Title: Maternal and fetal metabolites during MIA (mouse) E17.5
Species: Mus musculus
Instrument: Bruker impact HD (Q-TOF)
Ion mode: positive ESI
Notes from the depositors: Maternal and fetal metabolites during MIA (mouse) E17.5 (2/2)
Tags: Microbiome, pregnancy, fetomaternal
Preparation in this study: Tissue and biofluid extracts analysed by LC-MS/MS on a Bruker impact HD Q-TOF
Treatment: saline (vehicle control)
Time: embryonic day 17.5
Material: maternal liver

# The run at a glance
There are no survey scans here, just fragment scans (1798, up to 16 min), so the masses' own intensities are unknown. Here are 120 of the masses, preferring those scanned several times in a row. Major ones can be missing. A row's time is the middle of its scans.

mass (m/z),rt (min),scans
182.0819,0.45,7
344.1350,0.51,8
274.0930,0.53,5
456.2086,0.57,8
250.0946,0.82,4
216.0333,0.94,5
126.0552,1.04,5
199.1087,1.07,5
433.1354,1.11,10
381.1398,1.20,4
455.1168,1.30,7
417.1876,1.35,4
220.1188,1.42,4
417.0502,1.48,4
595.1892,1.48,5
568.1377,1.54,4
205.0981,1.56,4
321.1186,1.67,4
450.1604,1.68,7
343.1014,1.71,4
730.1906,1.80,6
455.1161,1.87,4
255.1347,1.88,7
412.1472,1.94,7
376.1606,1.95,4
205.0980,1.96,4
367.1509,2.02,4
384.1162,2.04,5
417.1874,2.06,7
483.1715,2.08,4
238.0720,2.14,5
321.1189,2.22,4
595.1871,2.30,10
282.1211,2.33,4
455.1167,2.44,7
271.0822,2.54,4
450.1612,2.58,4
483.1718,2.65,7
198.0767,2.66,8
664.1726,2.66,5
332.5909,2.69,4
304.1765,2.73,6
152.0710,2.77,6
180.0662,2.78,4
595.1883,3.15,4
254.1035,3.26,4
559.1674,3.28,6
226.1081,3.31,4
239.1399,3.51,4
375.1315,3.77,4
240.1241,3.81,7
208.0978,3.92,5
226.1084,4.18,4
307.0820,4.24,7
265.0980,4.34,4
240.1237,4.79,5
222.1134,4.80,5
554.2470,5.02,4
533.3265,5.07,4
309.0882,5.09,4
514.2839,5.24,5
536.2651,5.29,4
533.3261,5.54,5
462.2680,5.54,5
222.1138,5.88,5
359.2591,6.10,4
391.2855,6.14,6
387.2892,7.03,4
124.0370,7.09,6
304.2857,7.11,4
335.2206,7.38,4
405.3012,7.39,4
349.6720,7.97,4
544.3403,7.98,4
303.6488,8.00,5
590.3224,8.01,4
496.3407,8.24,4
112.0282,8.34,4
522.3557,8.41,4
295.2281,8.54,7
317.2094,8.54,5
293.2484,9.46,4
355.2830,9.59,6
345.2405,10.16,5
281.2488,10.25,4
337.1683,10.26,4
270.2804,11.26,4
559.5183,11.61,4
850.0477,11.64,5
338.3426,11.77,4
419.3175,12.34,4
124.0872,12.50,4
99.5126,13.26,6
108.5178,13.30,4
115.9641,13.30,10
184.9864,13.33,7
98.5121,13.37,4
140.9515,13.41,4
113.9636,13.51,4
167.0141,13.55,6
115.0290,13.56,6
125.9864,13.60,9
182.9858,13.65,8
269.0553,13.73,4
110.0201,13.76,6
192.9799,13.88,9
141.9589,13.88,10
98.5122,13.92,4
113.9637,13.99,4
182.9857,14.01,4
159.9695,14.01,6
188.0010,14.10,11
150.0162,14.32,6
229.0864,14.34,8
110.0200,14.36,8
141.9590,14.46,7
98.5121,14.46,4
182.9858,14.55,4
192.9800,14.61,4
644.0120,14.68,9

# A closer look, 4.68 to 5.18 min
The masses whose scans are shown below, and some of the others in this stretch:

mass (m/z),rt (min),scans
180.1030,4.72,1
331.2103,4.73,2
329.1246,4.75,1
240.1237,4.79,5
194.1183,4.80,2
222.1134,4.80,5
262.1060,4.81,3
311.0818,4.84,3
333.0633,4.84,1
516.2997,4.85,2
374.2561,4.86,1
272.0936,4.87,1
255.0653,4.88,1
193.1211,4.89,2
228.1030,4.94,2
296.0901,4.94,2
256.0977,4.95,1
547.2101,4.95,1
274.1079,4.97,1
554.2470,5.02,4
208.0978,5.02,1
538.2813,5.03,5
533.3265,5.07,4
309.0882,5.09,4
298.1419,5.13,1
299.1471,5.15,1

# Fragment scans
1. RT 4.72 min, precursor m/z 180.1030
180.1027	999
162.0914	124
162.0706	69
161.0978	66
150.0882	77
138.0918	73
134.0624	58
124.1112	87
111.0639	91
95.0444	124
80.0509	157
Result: Tentative composition C10H14NO2+.

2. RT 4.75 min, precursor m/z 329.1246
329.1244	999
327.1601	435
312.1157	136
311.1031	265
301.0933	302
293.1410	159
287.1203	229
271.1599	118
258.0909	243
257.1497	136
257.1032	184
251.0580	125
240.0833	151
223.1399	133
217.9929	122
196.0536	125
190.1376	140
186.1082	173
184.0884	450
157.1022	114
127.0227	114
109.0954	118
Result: Losses from the precursor: C2H4 to 301.0933. Formula: undetermined. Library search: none.

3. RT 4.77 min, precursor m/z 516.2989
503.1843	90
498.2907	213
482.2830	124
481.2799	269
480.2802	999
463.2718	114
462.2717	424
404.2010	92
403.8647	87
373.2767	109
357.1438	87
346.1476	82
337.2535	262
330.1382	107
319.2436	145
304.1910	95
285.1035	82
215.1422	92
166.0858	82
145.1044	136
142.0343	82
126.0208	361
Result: The ion is C26H46NO7S+. Likely class: Steroids and steroid derivatives.
Peak formulas, by exact mass:
- 498.2907 = C26H44NO6S+ (loss of H2O)
- 480.2802 = C26H42NO5S+ (loss of 2 H2O)
- 463.2718 = C23H43O7S+ (loss of C3H3N)
- 373.2767 = C21H41O3S+
- 337.2535 = C24H33O+
- 330.1382 = C15H24NO5S+
- 319.2436 = C24H31+
- 304.1910 = C18H26NO3+
- 166.0858 = C9H12NO2+
- 145.1044 = C8H17S+
- 142.0343 = C2H8NO6+
Candidates for C26H45NO7S [M+H]+, with the chance of each:
- taurohyocholic acid, CC(CCC(=O)NCCS(=O)(=O)O)C1CCC2C3C(O)C(O)C4CC(O)CCC4(C)C3CCC12C, p=0.14
- CC(CCC(=O)NCCS(=O)(=O)O)C1CCC2C3(O)CCC4CC(O)CCC4(C)C3CC(O)C12C, p=0.08
- not listed, p=0.78

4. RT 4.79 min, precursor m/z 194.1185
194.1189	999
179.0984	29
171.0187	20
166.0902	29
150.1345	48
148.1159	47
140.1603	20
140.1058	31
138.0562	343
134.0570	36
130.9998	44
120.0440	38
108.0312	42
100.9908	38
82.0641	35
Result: The ion is C11H16NO2+. Possibly formed in the source.
Peak formulas, by exact mass:
- 194.1189 = precursor
- 138.0562 = C7H8NO2+ (loss of C4H8)
- 120.0440 = C7H6NO+ (loss of C4H10O)

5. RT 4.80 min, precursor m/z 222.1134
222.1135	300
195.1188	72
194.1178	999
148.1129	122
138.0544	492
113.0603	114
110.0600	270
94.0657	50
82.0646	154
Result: The ion is C12H16NO3+.
Peak formulas, by exact mass:
- 222.1135 = precursor
- 194.1178 = C11H16NO2+ (loss of CO)
- 148.1129 = C10H14N+ (loss of C2H2O3)
- 138.0544 = C7H8NO2+ (loss of C5H8O)
- 113.0603 = C6H9O2+
- 110.0600 = C6H8NO+
- 94.0657 = C6H8N+
- 82.0646 = C5H8N+

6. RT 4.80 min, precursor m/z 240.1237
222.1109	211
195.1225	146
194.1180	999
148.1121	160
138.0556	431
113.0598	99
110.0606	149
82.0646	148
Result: Ion C12H18NO4+, likely [M+H]+ of C12H17NO4; structure open.
Peak formulas, by exact mass:
- 194.1180 = C11H16NO2+ (loss of CH2O2)
- 148.1121 = C10H14N+ (loss of C2H4O4)
- 138.0556 = C7H8NO2+
- 113.0598 = C6H9O2+
- 110.0606 = C6H8NO+
- 82.0646 = C5H8N+

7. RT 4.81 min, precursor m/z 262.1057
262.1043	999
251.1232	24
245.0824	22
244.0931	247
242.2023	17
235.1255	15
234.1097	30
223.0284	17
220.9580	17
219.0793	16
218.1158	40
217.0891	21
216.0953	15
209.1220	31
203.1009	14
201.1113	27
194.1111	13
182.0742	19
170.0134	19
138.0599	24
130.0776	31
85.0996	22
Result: Comes out with scan 6, and together they fit one molecule, C12H17NO4, as [M+H]+ there and [M+Na]+ here. So this ion is probably C12H17NNaO4+.

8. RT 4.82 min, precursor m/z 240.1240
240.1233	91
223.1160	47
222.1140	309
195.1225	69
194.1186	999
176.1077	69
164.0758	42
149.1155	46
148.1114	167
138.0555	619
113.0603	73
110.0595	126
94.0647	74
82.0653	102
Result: Ion C12H18NO4+, likely [M+H]+ of C12H17NO4; structure open.
Peak formulas, by exact mass:
- 240.1233 = precursor
- 222.1140 = C12H16NO3+ (loss of H2O)
- 194.1186 = C11H16NO2+ (loss of CH2O2)
- 176.1077 = C11H14NO+ (loss of CH2O2 + H2O)
- 148.1114 = C10H14N+ (loss of C2H4O4)
- 138.0555 = C7H8NO2+
- 113.0603 = C6H9O2+
- 110.0595 = C6H8NO+
- 94.0647 = C6H8N+
- 82.0653 = C5H8N+

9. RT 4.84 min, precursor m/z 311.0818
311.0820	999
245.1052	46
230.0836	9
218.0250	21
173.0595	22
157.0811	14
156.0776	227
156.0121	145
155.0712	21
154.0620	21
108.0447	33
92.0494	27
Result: Level 2: Sulfadimethoxine | C12H14N4O4S | [M+H]+ | COc1cc(NS(=O)(=O)c2ccc(N)cc2)nc(OC)n1 The spectrum does not separate it from Sulfadoxine (COc1ncnc(NS(=O)(=O)c2ccc(N)cc2)c1OC).
Peak formulas, by exact mass:
- 311.0820 = precursor
- 156.0776 = C6H10N3O2+
- 156.0121 = C6H6NO2S+
- 155.0712 = C8H11O3+
- 154.0620 = C6H8N3O2+
- 108.0447 = C6H6NO+
- 92.0494 = C6H6N+

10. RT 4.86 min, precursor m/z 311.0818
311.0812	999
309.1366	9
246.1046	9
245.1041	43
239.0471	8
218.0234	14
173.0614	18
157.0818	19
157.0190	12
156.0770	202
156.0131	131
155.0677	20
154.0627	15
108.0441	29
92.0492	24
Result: C12H14N4O4S, seen as [M+H]+. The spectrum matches Sulfadimethoxine, COc1cc(NS(=O)(=O)c2ccc(N)cc2)nc(OC)n1 (MSI level 2). The spectrum does not separate it from Sulfadoxine (COc1ncnc(NS(=O)(=O)c2ccc(N)cc2)c1OC). (Benzenoids / Benzene and substituted derivatives).
Peak formulas, by exact mass:
- 311.0812 = precursor
- 245.1041 = C12H13N4O2+ (loss of H2O2S)
- 218.0234 = C6H8N3O4S+ (loss of C6H7N)
- 156.0770 = C6H10N3O2+
- 108.0441 = C6H6NO+
- 92.0492 = C6H6N+

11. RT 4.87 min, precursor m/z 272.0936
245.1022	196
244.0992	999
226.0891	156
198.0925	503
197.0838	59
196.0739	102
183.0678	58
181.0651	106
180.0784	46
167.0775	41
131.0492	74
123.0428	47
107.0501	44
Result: Losses from the precursor: CO to 244.0992, C2H2O3 to 198.0925. Formula: undetermined. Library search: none.

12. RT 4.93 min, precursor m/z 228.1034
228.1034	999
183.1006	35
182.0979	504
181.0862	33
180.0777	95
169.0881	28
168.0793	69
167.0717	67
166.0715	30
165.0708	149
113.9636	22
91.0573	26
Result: Tentative composition C14H14NO2+. This spectrum alone may not be enough to confirm it.

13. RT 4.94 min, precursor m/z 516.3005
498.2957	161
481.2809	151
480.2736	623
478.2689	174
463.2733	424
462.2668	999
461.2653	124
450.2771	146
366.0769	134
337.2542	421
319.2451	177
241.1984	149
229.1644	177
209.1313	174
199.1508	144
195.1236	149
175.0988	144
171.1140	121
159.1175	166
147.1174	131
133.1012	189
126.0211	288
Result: The ion is C26H46NO7S+. Likely class: Steroids and steroid derivatives.
Peak formulas, by exact mass:
- 463.2733 = C23H43O7S+ (loss of C3H3N)
- 462.2668 = C26H40NO4S+ (loss of 3 H2O)
- 337.2542 = C24H33O+
- 319.2451 = C21H35S+
- 241.1984 = C15H29S+
- 199.1508 = C12H23S+
- 195.1236 = C8H19O5+
- 175.0988 = C11H13NO+•
- 159.1175 = C12H15+
- 147.1174 = C11H15+
- 133.1012 = C10H13+
Candidates for C26H45NO7S [M+H]+, with the chance of each:
- taurohyocholic acid, CC(CCC(=O)NCCS(=O)(=O)O)C1CCC2C3C(O)C(O)C4CC(O)CCC4(C)C3CCC12C, p=0.14
- CC(CCC(=O)NCCS(=O)(=O)O)C1CCC2C3(O)CCC4CC(O)CCC4(C)C3CC(O)C12C, p=0.07
- not listed, p=0.79

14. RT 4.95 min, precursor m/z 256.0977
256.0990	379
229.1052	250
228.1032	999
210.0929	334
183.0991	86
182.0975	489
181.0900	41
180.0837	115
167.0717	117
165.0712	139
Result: Losses from the precursor: CO to 228.1032, CH2O2 to 210.0929, C2H2O3 to 182.0975. Formula: undetermined. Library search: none.

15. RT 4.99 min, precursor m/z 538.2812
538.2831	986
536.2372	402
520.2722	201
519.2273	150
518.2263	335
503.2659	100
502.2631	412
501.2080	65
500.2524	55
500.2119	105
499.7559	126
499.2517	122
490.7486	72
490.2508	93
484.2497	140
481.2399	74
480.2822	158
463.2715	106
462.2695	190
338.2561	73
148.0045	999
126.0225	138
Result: Ion C26H45NNaO7S+, likely [M+Na]+ of C26H45NO7S; structure open. Likely class: Steroids and steroid derivatives.
Peak formulas, by exact mass:
- 538.2831 = precursor
- 520.2722 = C26H43NNaO6S+ (loss of H2O)
- 462.2695 = C26H40NO4S+
- 338.2561 = C16H36NO6+
- 148.0045 = C2H7NNaO3S+
- 126.0225 = C2H8NO3S+
Candidates for C26H45NO7S [M+Na]+, with the chance of each:
- taurohyocholic acid, CC(CCC(=O)NCCS(=O)(=O)O)C1CCC2C3C(O)C(O)C4CC(O)CCC4(C)C3CCC12C, p=0.08
- CC(CCC(=O)NCCS(=O)(=O)O)C1CCC2C3(O)CCC4CC(O)CCC4(C)C3CC(O)C12C, p=0.04
- not listed, p=0.88

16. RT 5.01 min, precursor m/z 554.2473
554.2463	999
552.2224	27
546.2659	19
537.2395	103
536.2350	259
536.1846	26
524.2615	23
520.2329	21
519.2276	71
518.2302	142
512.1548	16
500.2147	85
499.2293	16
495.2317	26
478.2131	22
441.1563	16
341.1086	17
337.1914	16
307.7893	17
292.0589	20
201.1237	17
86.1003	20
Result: Formula only (level 4): C27H33FN7O3P, [M+H]+.
Peak formulas, by exact mass:
- 554.2463 = precursor
- 519.2276 = C27H32N6O3P+ (loss of H2FN)
- 499.2293 = C26H33FN4O3P+ (loss of CHN3)

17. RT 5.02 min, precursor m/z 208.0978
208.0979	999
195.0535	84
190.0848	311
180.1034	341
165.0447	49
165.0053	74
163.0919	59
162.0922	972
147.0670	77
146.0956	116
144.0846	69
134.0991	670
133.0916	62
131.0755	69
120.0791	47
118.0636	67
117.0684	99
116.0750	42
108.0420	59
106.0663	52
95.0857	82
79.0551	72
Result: The ion is C11H14NO3+. A better scan would help confirm this.

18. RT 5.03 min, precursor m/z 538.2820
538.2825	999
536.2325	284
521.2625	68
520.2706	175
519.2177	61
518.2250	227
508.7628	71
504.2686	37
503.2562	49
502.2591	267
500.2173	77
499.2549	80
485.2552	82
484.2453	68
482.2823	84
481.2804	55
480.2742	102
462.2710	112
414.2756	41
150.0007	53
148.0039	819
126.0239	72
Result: Ion C26H45NNaO7S+, likely [M+Na]+ of C26H45NO7S; structure open. Likely class: Steroids and steroid derivatives.
Peak formulas, by exact mass:
- 538.2825 = precursor
- 520.2706 = C26H43NNaO6S+ (loss of H2O)
- 480.2742 = C24H43NNaO5S+ (loss of C2H2O2)
Candidates for C26H45NO7S [M+Na]+, with the chance of each:
- taurohyocholic acid, CC(CCC(=O)NCCS(=O)(=O)O)C1CCC2C3C(O)C(O)C4CC(O)CCC4(C)C3CCC12C, p=0.07
- CC(CCC(=O)NCCS(=O)(=O)O)C1CCC2C3(O)CCC4CC(O)CCC4(C)C3CC(O)C12C, p=0.04
- not listed, p=0.89

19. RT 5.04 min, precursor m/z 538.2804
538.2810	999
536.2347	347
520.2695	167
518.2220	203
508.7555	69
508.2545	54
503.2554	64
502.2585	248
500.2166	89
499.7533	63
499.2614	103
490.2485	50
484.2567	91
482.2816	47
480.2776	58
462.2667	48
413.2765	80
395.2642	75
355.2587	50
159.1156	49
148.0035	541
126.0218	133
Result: Ion C26H45NNaO7S+, likely [M+Na]+ of C26H45NO7S; structure open.
Peak formulas, by exact mass:
- 538.2810 = precursor
- 520.2695 = C26H43NNaO6S+ (loss of H2O)
- 126.0218 = C2H8NO3S+
Candidates for C26H45NO7S [M+Na]+, with the chance of each:
- taurohyocholic acid, CC(CCC(=O)NCCS(=O)(=O)O)C1CCC2C3C(O)C(O)C4CC(O)CCC4(C)C3CCC12C, p=0.07
- CC(CCC(=O)NCCS(=O)(=O)O)C1CCC2C3(O)CCC4CC(O)CCC4(C)C3CC(O)C12C, p=0.04
- not listed, p=0.89

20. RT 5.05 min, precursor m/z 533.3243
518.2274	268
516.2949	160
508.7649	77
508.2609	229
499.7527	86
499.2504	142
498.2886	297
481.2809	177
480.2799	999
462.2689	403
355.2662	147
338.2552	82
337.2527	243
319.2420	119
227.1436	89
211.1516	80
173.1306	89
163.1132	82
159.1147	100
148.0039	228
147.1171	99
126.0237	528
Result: Elutes with scan 15, and together they fit one molecule, C26H45NO7S, as [M+Na]+ there and [M+NH4]+ here. Tentatively taurohyocholic acid, CC(CCC(=O)NCCS(=O)(=O)O)C1CCC2C3C(O)C(O)C4CC(O)CCC4(C)C3CCC12C or a related isomer (C26H45NO7S, [M+NH4]+). Likely class: Steroids and steroid derivatives.
Peak formulas, by exact mass:
- 498.2886 = C26H44NO6S+ (loss of H2O + NH3)
- 480.2799 = C26H42NO5S+ (loss of 2 H2O + NH3)
- 462.2689 = C26H40NO4S+
- 355.2662 = C21H39O2S+
- 227.1436 = C16H19O+
- 211.1516 = C13H23S+
- 147.1171 = C11H15+

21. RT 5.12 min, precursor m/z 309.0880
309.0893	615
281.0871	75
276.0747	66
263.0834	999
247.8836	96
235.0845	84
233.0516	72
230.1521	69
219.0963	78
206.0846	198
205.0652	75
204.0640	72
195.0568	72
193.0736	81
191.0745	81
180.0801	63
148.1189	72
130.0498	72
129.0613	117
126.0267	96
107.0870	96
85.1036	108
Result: Ion C17H13N2O4+, likely [M+H]+ of C17H12N2O4; structure open.
Peak formulas, by exact mass:
- 309.0893 = precursor
- 263.0834 = C16H11N2O2+ (loss of CH2O2)
- 206.0846 = C14H10N2+•
- 205.0652 = C15H9O+
Candidates for C17H12N2O4 [M+H]+, with the chance of each:
- Flazin, O=C(O)c1cc2c([nH]c3ccccc32)c(-c2ccc(CO)o2)n1, p=0.47
- Chaetominedione, O=c1[nH]c(O)c2cc3ccccc3nc2c1-c1ccc(CO)o1, p=0.06
- not listed, p=0.47

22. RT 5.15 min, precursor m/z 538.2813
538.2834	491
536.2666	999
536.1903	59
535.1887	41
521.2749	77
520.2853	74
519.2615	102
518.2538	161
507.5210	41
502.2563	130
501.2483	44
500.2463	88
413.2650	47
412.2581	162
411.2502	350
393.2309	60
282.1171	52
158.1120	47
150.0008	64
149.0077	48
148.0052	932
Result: Elutes with scan 20, and the two masses fit one molecule, C26H45NO7S, as [M+NH4]+ there and [M+Na]+ here. The ion is then C26H45NNaO7S+.

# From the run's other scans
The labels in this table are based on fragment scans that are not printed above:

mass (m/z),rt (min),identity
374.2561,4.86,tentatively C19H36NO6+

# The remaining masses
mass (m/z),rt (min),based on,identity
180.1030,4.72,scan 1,tentatively C10H14NO2+
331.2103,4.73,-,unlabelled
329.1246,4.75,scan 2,unlabelled
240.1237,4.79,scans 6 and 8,probably C12H17NO4 [M+H]+
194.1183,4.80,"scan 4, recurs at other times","C11H16NO2+ (perhaps background, or a peak's tail)"
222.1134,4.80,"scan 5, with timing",probably [M+H-H2O]+ of the molecule that gives 240.1237 (C12H17NO4)
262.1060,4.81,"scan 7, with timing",probably [M+Na]+ of the molecule that gives 240.1237 (C12H17NO4)
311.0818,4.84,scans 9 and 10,"putatively Sulfadimethoxine or an isomer, C12H14N4O4S [M+H]+, often an added standard"
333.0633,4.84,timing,"probably [M+Na]+ of the molecule that gives 311.0818 (putatively Sulfadimethoxine or an isomer), often an added standard"
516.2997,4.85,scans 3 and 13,C26H46NO7S+
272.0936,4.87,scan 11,unlabelled
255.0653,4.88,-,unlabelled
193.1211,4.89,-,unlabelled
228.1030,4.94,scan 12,tentatively C14H14NO2+
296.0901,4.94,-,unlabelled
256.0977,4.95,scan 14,unlabelled
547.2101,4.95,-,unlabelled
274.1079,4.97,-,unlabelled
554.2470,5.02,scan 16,probably C27H33FN7O3P [M+H]+
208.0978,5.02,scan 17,probably C11H14NO3+
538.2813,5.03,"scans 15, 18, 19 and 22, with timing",probably [M+Na]+ of the molecule that gives 533.3265 (tentatively taurohyocholic acid or an isomer)
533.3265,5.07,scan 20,"tentatively taurohyocholic acid or an isomer, C26H45NO7S [M+NH4]+"
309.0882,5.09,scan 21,probably C17H12N2O4 [M+H]+
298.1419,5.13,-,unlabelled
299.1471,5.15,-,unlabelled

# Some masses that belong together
- At 4.79 min, 3 masses probably come from one molecule, C12H17NO4: 240.1237 [M+H]+, 262.1060 [M+Na]+ and 222.1134 [M+H-H2O]+.
- At 4.84 min, 2 masses probably come from one molecule, putatively Sulfadimethoxine or an isomer (C12H14N4O4S), often an added standard: 311.0818 [M+H]+ and 333.0633 [M+Na]+.
- At 5.07 min, 2 masses probably come from one molecule, tentatively taurohyocholic acid or an isomer (C26H45NO7S): 533.3265 [M+NH4]+ and 538.2813 [M+Na]+.